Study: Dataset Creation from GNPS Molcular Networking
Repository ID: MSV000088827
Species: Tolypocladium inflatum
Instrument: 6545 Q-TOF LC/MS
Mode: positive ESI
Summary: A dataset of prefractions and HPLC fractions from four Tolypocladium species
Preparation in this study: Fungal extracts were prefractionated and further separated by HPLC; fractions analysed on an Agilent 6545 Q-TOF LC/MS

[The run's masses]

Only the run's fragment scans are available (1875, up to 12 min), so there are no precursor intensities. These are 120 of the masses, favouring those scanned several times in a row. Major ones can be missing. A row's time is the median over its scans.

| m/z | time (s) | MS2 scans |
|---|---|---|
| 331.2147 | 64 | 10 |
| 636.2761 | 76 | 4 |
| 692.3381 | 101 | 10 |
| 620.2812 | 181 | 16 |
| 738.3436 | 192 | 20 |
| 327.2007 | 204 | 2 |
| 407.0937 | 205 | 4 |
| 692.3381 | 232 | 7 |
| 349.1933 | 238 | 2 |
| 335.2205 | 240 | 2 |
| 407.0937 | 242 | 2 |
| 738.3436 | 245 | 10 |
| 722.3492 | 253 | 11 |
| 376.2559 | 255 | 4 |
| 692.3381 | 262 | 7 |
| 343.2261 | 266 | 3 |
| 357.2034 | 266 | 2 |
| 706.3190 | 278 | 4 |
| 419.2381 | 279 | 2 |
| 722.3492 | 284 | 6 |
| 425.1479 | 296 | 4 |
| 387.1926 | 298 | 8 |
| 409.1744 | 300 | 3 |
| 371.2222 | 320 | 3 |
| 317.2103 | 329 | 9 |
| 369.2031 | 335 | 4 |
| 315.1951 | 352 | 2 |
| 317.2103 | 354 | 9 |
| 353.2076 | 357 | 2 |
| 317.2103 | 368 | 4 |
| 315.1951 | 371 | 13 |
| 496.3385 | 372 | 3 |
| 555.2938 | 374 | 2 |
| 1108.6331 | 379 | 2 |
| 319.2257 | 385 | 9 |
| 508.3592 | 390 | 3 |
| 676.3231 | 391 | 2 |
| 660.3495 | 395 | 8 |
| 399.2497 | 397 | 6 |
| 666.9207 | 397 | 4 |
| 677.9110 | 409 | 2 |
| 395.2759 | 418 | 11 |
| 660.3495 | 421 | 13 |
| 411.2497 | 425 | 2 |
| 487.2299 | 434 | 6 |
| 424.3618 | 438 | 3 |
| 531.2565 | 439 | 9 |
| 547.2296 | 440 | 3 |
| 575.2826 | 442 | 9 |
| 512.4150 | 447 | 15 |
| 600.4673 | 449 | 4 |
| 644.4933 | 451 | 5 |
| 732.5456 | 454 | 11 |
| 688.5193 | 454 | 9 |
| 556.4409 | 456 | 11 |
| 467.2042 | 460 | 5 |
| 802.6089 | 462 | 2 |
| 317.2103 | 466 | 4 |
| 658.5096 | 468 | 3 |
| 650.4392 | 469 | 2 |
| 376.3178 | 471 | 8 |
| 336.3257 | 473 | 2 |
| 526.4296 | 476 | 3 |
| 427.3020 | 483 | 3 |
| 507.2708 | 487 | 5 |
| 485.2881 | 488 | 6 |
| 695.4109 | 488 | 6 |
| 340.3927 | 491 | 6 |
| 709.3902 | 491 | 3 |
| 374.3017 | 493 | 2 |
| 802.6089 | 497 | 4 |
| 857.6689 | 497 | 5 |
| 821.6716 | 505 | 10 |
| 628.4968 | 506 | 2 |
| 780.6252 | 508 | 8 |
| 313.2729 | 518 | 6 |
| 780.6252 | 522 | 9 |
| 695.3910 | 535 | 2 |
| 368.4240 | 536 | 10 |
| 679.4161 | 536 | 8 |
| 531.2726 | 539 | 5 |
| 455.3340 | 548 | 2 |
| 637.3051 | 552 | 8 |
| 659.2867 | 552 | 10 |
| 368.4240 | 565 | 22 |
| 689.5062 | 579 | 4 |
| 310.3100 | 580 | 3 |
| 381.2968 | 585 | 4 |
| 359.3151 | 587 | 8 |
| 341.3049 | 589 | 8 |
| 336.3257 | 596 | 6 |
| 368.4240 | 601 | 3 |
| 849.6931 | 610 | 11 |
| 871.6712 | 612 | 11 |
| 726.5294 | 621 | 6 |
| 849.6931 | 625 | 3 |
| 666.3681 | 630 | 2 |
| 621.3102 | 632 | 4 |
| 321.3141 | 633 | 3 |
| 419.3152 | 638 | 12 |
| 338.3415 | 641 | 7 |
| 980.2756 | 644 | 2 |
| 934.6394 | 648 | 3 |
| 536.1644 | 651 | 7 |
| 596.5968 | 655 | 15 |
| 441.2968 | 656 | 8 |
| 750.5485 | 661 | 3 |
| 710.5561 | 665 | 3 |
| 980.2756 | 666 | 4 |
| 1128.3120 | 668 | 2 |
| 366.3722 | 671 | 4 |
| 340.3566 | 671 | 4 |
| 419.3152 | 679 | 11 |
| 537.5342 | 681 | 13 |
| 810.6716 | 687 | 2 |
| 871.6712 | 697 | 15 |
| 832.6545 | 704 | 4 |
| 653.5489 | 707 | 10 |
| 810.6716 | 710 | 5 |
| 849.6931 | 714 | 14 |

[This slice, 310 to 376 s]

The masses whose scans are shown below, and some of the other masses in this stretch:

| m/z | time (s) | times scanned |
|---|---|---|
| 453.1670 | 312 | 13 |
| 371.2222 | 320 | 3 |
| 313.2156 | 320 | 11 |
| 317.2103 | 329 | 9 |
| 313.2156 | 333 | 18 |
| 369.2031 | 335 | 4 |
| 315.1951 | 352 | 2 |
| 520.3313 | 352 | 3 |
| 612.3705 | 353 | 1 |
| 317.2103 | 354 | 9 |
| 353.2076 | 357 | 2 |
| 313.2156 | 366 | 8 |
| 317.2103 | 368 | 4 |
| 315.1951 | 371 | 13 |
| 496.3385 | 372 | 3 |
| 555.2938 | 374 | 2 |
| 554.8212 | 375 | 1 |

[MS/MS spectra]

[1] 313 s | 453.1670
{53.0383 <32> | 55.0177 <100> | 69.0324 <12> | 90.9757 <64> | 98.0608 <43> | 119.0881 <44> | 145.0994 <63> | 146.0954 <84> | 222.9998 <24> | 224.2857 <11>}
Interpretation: By mass alone: 146.0954 C10H12N+, 98.0608 C5H8NO+, 55.0177 C3H3O+, 53.0383 C4H5+.

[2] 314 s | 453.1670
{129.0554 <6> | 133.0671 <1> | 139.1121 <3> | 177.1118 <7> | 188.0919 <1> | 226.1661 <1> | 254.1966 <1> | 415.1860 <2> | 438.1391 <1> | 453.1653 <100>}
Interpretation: By mass alone: 139.1121 C9H15O+, 129.0554 C6H9O3+.

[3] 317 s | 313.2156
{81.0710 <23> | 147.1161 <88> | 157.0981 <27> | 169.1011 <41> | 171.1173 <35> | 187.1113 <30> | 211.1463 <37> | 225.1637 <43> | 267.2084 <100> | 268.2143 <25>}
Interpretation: Ion formula C21H29O2+; adduct and structure open. Confidence 1.00. Class: Prenol lipids.
Peak formulas, by exact mass:
225.1637 C17H21+
187.1113 C13H15O+
171.1173 C13H15+
169.1011 C13H13+
147.1161 C11H15+

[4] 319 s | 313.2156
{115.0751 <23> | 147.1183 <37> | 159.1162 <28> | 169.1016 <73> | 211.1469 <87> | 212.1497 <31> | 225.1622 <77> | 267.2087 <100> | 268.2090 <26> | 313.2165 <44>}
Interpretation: Ion formula C21H29O2+; adduct and structure open. Confidence 1.00. Class: Prenol lipids.
Peak formulas, by exact mass:
313.2165 precursor
267.2087 C20H27+
225.1622 C17H21+
211.1469 C16H19+
169.1016 C13H13+
159.1162 C12H15+
115.0751 C6H11O2+

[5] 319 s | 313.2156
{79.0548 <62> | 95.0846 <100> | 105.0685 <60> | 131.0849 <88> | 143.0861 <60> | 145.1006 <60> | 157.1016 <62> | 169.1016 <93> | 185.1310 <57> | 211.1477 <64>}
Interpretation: By mass alone: 169.1016 C13H13+, 157.1016 C12H13+, 145.1006 C11H13+, 143.0861 C11H11+, 131.0849 C10H11+, 95.0846 C7H11+, 79.0548 C6H7+.

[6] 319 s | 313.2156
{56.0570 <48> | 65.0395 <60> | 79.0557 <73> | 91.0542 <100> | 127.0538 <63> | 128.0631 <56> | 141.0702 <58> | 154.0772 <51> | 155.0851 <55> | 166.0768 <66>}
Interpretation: C21H29O2+; most likely C21H28O2 as [M+H]+. No structure assigned. Confidence 0.74. Class: Steroids and steroid derivatives.
Structure candidates for C21H28O2 [M+H]+, most likely first:
0.05 C#CC1(O)CCC2(C)C(=CCC3C4CCC(=O)C4(C)CCC32)C1
0.05 C#CC1CC2(C)C(=CCC3C4CCC(=O)C4(C)CCC32)CC1O
0.04 C#CCC12CCC(O)CC1=CCC1C3CCC(=O)C3(C)CCC12
0.03 C#CC1=C2CC(O)CCC2(C)C2CCC3(C)C(=O)CCC3C2C1
0.83 none of these
Peak formulas, by exact mass:
166.0768 C13H10+•
155.0851 C12H11+
154.0772 C12H10+•
141.0702 C11H9+
127.0538 C10H7+
91.0542 C7H7+
65.0395 C5H5+

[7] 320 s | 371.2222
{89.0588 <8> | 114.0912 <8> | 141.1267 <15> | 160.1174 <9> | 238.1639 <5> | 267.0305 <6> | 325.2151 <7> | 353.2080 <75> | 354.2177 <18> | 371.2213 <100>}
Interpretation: Best ion formula, uncertain: C23H31O4+. A better scan would help confirm this.

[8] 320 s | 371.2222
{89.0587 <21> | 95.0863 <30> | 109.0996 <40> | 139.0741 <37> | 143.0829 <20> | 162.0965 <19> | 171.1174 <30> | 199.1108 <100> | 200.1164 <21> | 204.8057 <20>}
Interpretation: Best ion formula, uncertain: C23H31O4+.

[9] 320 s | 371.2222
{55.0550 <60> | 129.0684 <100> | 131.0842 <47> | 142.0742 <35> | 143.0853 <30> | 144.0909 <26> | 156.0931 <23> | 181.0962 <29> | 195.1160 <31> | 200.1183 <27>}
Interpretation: Best ion formula, uncertain: C23H31O4+.

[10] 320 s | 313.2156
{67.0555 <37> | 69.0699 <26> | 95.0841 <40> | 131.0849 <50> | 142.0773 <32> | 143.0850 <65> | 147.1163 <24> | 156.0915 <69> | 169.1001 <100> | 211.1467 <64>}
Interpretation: Ion formula C21H29O2+; adduct and structure open. Confidence 1.00.
Peak formulas, by exact mass:
211.1467 C16H19+
169.1001 C13H13+
147.1163 C11H15+
143.0850 C11H11+
142.0773 C11H10+•
131.0849 C10H11+
69.0699 C5H9+

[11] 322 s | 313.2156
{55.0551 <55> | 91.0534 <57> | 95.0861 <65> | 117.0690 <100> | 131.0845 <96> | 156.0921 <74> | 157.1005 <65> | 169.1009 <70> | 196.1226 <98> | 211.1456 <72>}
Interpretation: Ion formula C21H29O2+; adduct and structure open. Confidence 0.99.
Peak formulas, by exact mass:
169.1009 C13H13+
157.1005 C12H13+
156.0921 C12H12+•
131.0845 C10H11+
117.0690 C9H9+
95.0861 C7H11+
91.0534 C7H7+
55.0551 C4H7+

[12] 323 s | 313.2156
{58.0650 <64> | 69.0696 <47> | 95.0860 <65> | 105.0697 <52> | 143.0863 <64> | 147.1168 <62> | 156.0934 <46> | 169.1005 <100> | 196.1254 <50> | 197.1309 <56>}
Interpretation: Ion formula C21H29O2+; adduct and structure open. Confidence 1.00.
Peak formulas, by exact mass:
196.1254 C15H16+•
169.1005 C13H13+
156.0934 C12H12+•
147.1168 C11H15+
143.0863 C11H11+
105.0697 C8H9+
95.0860 C7H11+
69.0696 C5H9+

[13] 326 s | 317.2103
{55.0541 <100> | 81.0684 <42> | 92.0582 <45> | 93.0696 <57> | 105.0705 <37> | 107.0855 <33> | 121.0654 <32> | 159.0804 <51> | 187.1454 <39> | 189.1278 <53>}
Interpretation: C20H29O3+; most likely C20H28O3 as [M+H]+. No structure assigned. Confidence 0.91.
Structure candidates for C20H28O3 [M+H]+, most likely first:
0.15 Pisiferic acid, CC(C)c1cc2c(cc1O)C1(C(=O)O)CCCC(C)(C)C1CC2
0.11 4beta-Carboxy-19-nortotarol, CC(C)c1c(O)ccc2c1CCC1C(C)(C(=O)O)CCCC21C
0.05 12-Hydroxydehydroabietic Acid, CC(C)c1cc2c(cc1O)C1(C)CCCC(C)(C(=O)O)C1CC2
0.05 seco-Hinokiol, C=C(C)C1CCc2cc(C(C)C)c(O)cc2C1(C)CCC(=O)O
0.04 CC(C)c1ccc2c(c1)C(O)CC1C(C)(C(=O)O)CCCC21C
0.60 none of these
Peak formulas, by exact mass:
189.1278 C13H17O+
159.0804 C11H11O+
121.0654 C8H9O+
107.0855 C8H11+
105.0705 C8H9+
93.0696 C7H9+
55.0541 C4H7+

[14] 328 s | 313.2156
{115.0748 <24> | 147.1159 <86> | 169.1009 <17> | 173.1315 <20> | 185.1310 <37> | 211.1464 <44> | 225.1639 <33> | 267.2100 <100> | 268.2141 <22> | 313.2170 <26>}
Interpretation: Ion formula C21H29O2+; adduct and structure open. Confidence 1.00. Class: Prenol lipids.
Peak formulas, by exact mass:
313.2170 precursor
267.2100 C20H27+
225.1639 C17H21+
185.1310 C14H17+
173.1315 C13H17+
169.1009 C13H13+
147.1159 C11H15+
115.0748 C6H11O2+

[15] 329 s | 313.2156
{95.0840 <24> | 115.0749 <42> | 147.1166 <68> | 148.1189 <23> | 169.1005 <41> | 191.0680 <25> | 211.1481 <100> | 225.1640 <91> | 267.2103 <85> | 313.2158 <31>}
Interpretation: Ion formula C21H29O2+; adduct and structure open. Confidence 1.00. Class: Prenol lipids.
Peak formulas, by exact mass:
313.2158 precursor
267.2103 C20H27+
225.1640 C17H21+
211.1481 C16H19+
169.1005 C13H13+
147.1166 C11H15+
115.0749 C6H11O2+

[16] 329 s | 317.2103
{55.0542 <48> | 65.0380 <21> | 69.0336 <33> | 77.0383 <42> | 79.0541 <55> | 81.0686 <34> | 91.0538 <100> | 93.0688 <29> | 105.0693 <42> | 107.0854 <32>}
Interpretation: Ion formula C20H29O3+; adduct and structure open. Confidence 1.00.
Structure candidates for C20H32O5 [M+H-2H2O]+, most likely first:
0.16 PGI2, CCCCCC(O)C=CC1C(O)CC2OC(=CCCCC(=O)O)CC21
0.84 none of these
Peak formulas, by exact mass:
107.0854 C8H11+
105.0693 C8H9+
93.0688 C7H9+
91.0538 C7H7+
79.0541 C6H7+
77.0383 C6H5+
69.0336 C4H5O+
65.0380 C5H5+
55.0542 C4H7+

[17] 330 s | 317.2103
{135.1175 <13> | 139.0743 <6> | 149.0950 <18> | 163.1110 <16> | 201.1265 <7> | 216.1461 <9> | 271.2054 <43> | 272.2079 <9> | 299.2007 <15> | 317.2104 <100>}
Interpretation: Ion formula C20H29O3+; adduct and structure open. Confidence 1.00.
Peak formulas, by exact mass:
317.2104 precursor
299.2007 C20H27O2+
271.2054 C19H27O+
201.1265 C14H17O+
163.1110 C11H15O+
149.0950 C10H13O+
139.0743 C8H11O2+
135.1175 C10H15+

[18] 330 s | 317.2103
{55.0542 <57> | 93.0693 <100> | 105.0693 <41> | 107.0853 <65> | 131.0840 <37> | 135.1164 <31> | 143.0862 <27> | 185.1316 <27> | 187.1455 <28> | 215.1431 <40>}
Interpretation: Ion formula C20H29O3+; adduct and structure open. Confidence 1.00.
Peak formulas, by exact mass:
215.1431 C15H19O+
185.1316 C14H17+
143.0862 C11H11+
135.1164 C10H15+
107.0853 C8H11+
105.0693 C8H9+
93.0693 C7H9+
55.0542 C4H7+

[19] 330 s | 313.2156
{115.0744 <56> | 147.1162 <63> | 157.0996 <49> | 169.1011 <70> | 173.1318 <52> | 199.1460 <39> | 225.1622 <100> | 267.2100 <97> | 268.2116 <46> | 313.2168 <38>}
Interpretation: Ion formula C21H29O2+; adduct and structure open. Confidence 1.00. Class: Prenol lipids.
Peak formulas, by exact mass:
313.2168 precursor
267.2100 C20H27+
225.1622 C17H21+
173.1318 C13H17+
169.1011 C13H13+
147.1162 C11H15+
115.0744 C6H11O2+

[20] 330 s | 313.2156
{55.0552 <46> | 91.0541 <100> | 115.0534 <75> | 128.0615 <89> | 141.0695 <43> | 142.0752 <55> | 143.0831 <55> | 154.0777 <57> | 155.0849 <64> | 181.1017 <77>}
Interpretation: Ion formula C21H29O2+; adduct and structure open. Confidence 0.99.
Peak formulas, by exact mass:
181.1017 C14H13+
155.0849 C12H11+
154.0777 C12H10+•
141.0695 C11H9+
128.0615 C10H8+•
115.0534 C9H7+
91.0541 C7H7+

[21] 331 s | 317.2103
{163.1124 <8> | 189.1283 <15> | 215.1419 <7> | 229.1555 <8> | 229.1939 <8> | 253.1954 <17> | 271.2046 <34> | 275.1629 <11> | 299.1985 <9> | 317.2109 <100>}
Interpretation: Ion formula C20H29O3+; adduct and structure open. Confidence 1.00.
Peak formulas, by exact mass:
317.2109 precursor
299.1985 C20H27O2+
275.1629 C17H23O3+
271.2046 C19H27O+
253.1954 C19H25+
229.1939 C17H25+
215.1419 C15H19O+
189.1283 C13H17O+
163.1124 C11H15O+

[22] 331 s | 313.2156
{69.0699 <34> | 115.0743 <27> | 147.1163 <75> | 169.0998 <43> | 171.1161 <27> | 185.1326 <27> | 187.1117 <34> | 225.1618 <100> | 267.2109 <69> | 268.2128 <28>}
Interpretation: Ion formula C21H29O2+; adduct and structure open. Confidence 1.00. Class: Prenol lipids.
Peak formulas, by exact mass:
267.2109 C20H27+
187.1117 C13H15O+
185.1326 C14H17+
171.1161 C13H15+
147.1163 C11H15+
115.0743 C6H11O2+
69.0699 C5H9+

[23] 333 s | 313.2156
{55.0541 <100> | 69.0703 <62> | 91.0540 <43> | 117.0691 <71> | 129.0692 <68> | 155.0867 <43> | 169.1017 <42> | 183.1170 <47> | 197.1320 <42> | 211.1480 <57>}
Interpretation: Ion formula C21H29O2+; adduct and structure open. Confidence 1.00.
Peak formulas, by exact mass:
211.1480 C16H19+
197.1320 C15H17+
183.1170 C14H15+
169.1017 C13H13+
129.0692 C10H9+
117.0691 C9H9+
91.0540 C7H7+
69.0703 C5H9+
55.0541 C4H7+

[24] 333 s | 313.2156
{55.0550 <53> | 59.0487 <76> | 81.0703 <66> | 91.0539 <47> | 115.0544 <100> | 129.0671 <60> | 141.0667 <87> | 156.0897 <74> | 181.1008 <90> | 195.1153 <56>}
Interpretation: Ion formula C21H29O2+; adduct and structure open. Confidence 0.93.
Peak formulas, by exact mass:
195.1153 C15H15+
181.1008 C14H13+
115.0544 C9H7+
91.0539 C7H7+
81.0703 C6H9+
59.0487 C3H7O+
55.0550 C4H7+

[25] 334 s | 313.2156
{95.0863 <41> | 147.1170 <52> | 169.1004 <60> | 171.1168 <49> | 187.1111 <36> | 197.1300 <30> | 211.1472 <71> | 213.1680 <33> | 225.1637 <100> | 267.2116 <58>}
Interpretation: Ion formula C21H29O2+; adduct and structure open. Confidence 1.00. Class: Prenol lipids.
Peak formulas, by exact mass:
267.2116 C20H27+
225.1637 C17H21+
211.1472 C16H19+
187.1111 C13H15O+
171.1168 C13H15+
169.1004 C13H13+
147.1170 C11H15+
95.0863 C7H11+

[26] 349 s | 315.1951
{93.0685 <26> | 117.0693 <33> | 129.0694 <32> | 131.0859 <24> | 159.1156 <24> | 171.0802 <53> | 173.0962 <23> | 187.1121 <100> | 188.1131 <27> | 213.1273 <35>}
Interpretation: C20H27O3+; most likely C20H26O3 as [M+H]+. No structure assigned. Confidence 0.85. Class: Prenol lipids.
Structure candidates for C20H26O3 [M+H]+, most likely first:
0.19 CC(C)c1ccc2c(c1)C(=O)CC1C(C)(C(=O)O)CCCC21C
0.08 CC(C)c1ccc2c(c1)C(=O)CC1C(C)(OC=O)CCCC21C
0.73 none of these
Peak formulas, by exact mass:
213.1273 C15H17O+
187.1121 C13H15O+
173.0962 C12H13O+
171.0802 C12H11O+
159.1156 C12H15+
131.0859 C10H11+
129.0694 C10H9+
117.0693 C9H9+

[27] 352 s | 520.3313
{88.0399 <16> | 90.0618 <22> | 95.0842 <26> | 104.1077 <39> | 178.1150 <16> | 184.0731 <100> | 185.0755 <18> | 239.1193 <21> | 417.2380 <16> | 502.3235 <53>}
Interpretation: By mass alone: 104.1077 C5H14NO+, 88.0399 C3H6NO2+. Commonly read as 104.1077 (choline), though other structures fit.

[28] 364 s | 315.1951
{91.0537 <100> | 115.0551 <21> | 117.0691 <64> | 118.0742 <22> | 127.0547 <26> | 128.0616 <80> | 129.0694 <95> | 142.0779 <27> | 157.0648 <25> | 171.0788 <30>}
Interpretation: C20H27O3+; most likely C20H26O3 as [M+H]+. No structure assigned. Confidence 0.87.
Peak formulas, by exact mass:
157.0648 C11H9O+
142.0779 C11H10+•
129.0694 C10H9+
128.0616 C10H8+•
127.0547 C10H7+
117.0691 C9H9+
115.0551 C9H7+
91.0537 C7H7+

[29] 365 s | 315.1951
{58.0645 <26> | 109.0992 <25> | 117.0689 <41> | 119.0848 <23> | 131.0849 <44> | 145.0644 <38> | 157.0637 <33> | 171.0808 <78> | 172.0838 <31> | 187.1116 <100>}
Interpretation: Likely CC(C)c1ccc2c(c1)C(=O)CC1C(C)(C(=O)O)CCCC21C (C20H26O3, [M+H]+). Confidence 0.80. Class: Prenol lipids.
Structure candidates for C20H26O3 [M+H]+, most likely first:
0.80 CC(C)c1ccc2c(c1)C(=O)CC1C(C)(C(=O)O)CCCC21C
0.20 none of these
Peak formulas, by exact mass:
187.1116 C13H15O+
171.0808 C12H11O+
157.0637 C11H9O+
145.0644 C10H9O+
131.0849 C10H11+
119.0848 C9H11+
117.0689 C9H9+

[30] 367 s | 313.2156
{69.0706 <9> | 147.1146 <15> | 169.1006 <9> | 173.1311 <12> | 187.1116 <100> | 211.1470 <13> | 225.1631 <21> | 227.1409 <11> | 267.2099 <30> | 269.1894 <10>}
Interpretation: C21H29O2+; most likely C21H28O2 as [M+H]+. No structure assigned. Confidence 0.84. Class: Prenol lipids.
Peak formulas, by exact mass:
269.1894 C19H25O+
267.2099 C20H27+
225.1631 C17H21+
211.1470 C16H19+
187.1116 C13H15O+
173.1311 C13H17+
169.1006 C13H13+
69.0706 C5H9+

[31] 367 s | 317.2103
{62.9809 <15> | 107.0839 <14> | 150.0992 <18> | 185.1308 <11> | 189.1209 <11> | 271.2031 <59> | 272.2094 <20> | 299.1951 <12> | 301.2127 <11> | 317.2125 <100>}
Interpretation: Ion formula C20H29O3+; adduct and structure open.

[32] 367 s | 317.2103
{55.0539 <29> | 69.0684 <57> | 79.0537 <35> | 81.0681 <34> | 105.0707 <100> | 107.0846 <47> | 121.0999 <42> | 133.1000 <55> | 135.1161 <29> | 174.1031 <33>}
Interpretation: C20H29O3+; most likely C20H28O3 as [M+H]+. No structure assigned. Confidence 0.82.
Peak formulas, by exact mass:
174.1031 C12H14O+•
135.1161 C10H15+
133.1000 C10H13+
107.0846 C8H11+
105.0707 C8H9+
79.0537 C6H7+
55.0539 C4H7+

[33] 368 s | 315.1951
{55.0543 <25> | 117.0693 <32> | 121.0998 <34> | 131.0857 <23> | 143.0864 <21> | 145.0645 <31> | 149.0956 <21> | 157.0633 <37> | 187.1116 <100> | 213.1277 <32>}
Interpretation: C20H27O3+; most likely C20H26O3 as [M+H]+. No structure assigned. Confidence 0.90.
Structure candidates for C20H26O3 [M+H]+, most likely first:
0.43 CC(C)c1ccc2c(c1)C(=O)CC1C(C)(C(=O)O)CCCC21C
0.57 none of these
Peak formulas, by exact mass:
213.1277 C15H17O+
187.1116 C13H15O+
149.0956 C10H13O+
145.0645 C10H9O+
131.0857 C10H11+
117.0693 C9H9+
55.0543 C4H7+

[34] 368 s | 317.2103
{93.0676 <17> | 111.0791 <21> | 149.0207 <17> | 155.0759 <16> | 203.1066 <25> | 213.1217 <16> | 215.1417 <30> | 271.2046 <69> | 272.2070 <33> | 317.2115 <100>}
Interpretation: C20H29O3+; most likely C20H28O3 as [M+H]+. No structure assigned.

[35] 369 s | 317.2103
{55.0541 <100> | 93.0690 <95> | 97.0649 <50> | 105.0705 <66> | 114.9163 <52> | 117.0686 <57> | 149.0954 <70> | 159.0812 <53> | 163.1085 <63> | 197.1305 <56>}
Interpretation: Ion formula C20H29O3+; adduct and structure open.

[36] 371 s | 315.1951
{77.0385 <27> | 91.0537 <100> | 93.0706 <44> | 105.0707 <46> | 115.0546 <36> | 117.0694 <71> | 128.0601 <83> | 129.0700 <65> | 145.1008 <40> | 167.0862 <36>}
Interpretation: C20H27O3+; most likely C20H26O3 as [M+H]+. No structure assigned. Confidence 0.86.
Peak formulas, by exact mass:
167.0862 C13H11+
145.1008 C11H13+
129.0700 C10H9+
117.0694 C9H9+
115.0546 C9H7+
105.0707 C8H9+
93.0706 C7H9+
91.0537 C7H7+
77.0385 C6H5+

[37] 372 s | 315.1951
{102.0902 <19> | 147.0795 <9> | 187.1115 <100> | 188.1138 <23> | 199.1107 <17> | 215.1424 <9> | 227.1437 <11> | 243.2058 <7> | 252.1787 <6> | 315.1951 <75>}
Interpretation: [M+H]+ of C20H26O3; a weak lead is CC(C)c1ccc2c(c1)C(=O)CC1C(C)(C(=O)O)CCCC21C or something close to it. Confidence 0.64. Class: Prenol lipids.
Structure candidates for C20H26O3 [M+H]+, most likely first:
0.43 CC(C)c1ccc2c(c1)C(=O)CC1C(C)(C(=O)O)CCCC21C
0.57 none of these
Peak formulas, by exact mass:
315.1951 precursor
227.1437 C16H19O+
215.1424 C15H19O+
199.1107 C14H15O+
187.1115 C13H15O+
147.0795 C10H11O+

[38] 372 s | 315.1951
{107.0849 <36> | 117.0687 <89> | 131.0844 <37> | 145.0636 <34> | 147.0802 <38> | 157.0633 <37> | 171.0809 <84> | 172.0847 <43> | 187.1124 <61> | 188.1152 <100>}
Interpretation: Tentatively CC(C)c1ccc2c(c1)C(=O)CC1C(C)(C(=O)O)CCCC21C (C20H26O3, [M+H]+).

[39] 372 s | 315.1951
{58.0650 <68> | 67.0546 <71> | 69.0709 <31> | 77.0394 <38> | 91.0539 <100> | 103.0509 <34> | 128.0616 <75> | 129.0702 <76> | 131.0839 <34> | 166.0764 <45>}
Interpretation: By mass alone: 129.0702 C10H9+, 91.0539 C7H7+, 77.0394 C6H5+, 67.0546 C5H7+, 58.0650 C3H8N+. Commonly read as 91.0539 (benzyl or tropylium), though other structures fit.

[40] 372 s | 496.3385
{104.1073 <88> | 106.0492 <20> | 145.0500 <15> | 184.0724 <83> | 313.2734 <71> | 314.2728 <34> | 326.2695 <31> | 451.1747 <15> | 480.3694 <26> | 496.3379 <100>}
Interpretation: Level 3: LPC 16:0 | C24H50NO7P | [M+H]+.
Peak formulas, by exact mass:
496.3379 precursor
326.2695 C19H36NO3+
313.2734 C19H37O3+
184.0724 C5H15NO4P+
145.0500 C6H9O4+
106.0492 C3H8NO3+
104.1073 C5H14NO+

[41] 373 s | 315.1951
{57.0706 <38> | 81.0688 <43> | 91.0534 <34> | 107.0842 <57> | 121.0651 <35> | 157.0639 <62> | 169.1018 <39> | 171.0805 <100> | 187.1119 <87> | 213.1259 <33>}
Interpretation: [M+H]+ of C20H26O3; a weak lead is CC(C)c1ccc2c(c1)C(=O)CC1C(C)(C(=O)O)CCCC21C or something close to it. Confidence 0.57.
Structure candidates for C20H26O3 [M+H]+, most likely first:
0.43 CC(C)c1ccc2c(c1)C(=O)CC1C(C)(C(=O)O)CCCC21C
0.57 none of these
Peak formulas, by exact mass:
213.1259 C15H17O+
187.1119 C13H15O+
171.0805 C12H11O+
169.1018 C13H13+
157.0639 C11H9O+
121.0651 C8H9O+
91.0534 C7H7+
81.0688 C6H9+
57.0706 C4H9+

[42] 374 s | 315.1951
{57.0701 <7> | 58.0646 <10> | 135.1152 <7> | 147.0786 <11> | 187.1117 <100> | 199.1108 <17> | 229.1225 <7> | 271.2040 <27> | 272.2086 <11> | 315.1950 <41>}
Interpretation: [M+H]+ of C20H26O3; a weak lead is CC(C)c1ccc2c(c1)C(=O)CC1C(C)(C(=O)O)CCCC21C or something close to it. Confidence 0.62. Class: Prenol lipids.
Structure candidates for C20H26O3 [M+H]+, most likely first:
0.43 CC(C)c1ccc2c(c1)C(=O)CC1C(C)(C(=O)O)CCCC21C
0.57 none of these
Peak formulas, by exact mass:
315.1950 precursor
271.2040 C19H27O+
229.1225 C15H17O2+
199.1108 C14H15O+
187.1117 C13H15O+
57.0701 C4H9+

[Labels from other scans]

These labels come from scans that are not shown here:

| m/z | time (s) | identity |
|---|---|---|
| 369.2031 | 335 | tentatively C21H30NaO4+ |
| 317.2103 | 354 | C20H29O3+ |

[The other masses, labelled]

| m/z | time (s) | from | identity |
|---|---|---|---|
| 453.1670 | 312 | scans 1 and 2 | unknown |
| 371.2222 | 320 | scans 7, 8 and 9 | tentatively C23H31O4+ |
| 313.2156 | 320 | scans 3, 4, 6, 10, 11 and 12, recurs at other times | probably C21H28O2 [M+H]+ (perhaps background, or a peak's tail) |
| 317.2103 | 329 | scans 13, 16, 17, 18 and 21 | probably C20H28O3 [M+H]+ |
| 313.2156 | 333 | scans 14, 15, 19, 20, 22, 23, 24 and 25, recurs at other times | C21H29O2+ (perhaps background, or a peak's tail) |
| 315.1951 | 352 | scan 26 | probably C20H26O3 [M+H]+ |
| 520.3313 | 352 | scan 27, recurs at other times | unknown (perhaps background, or a peak's tail) |
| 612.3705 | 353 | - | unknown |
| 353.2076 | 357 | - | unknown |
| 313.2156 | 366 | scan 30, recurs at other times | probably C21H28O2 [M+H]+ (perhaps background, or a peak's tail) |
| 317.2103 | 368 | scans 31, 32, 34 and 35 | probably C20H28O3 [M+H]+ |
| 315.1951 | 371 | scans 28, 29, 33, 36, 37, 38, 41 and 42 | likely CC(C)c1ccc2c(c1)C(=O)CC1C(C)(C(=O)O)CCCC21C, C20H26O3 [M+H]+ |
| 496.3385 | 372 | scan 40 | LPC 16:0, C24H50NO7P [M+H]+ |
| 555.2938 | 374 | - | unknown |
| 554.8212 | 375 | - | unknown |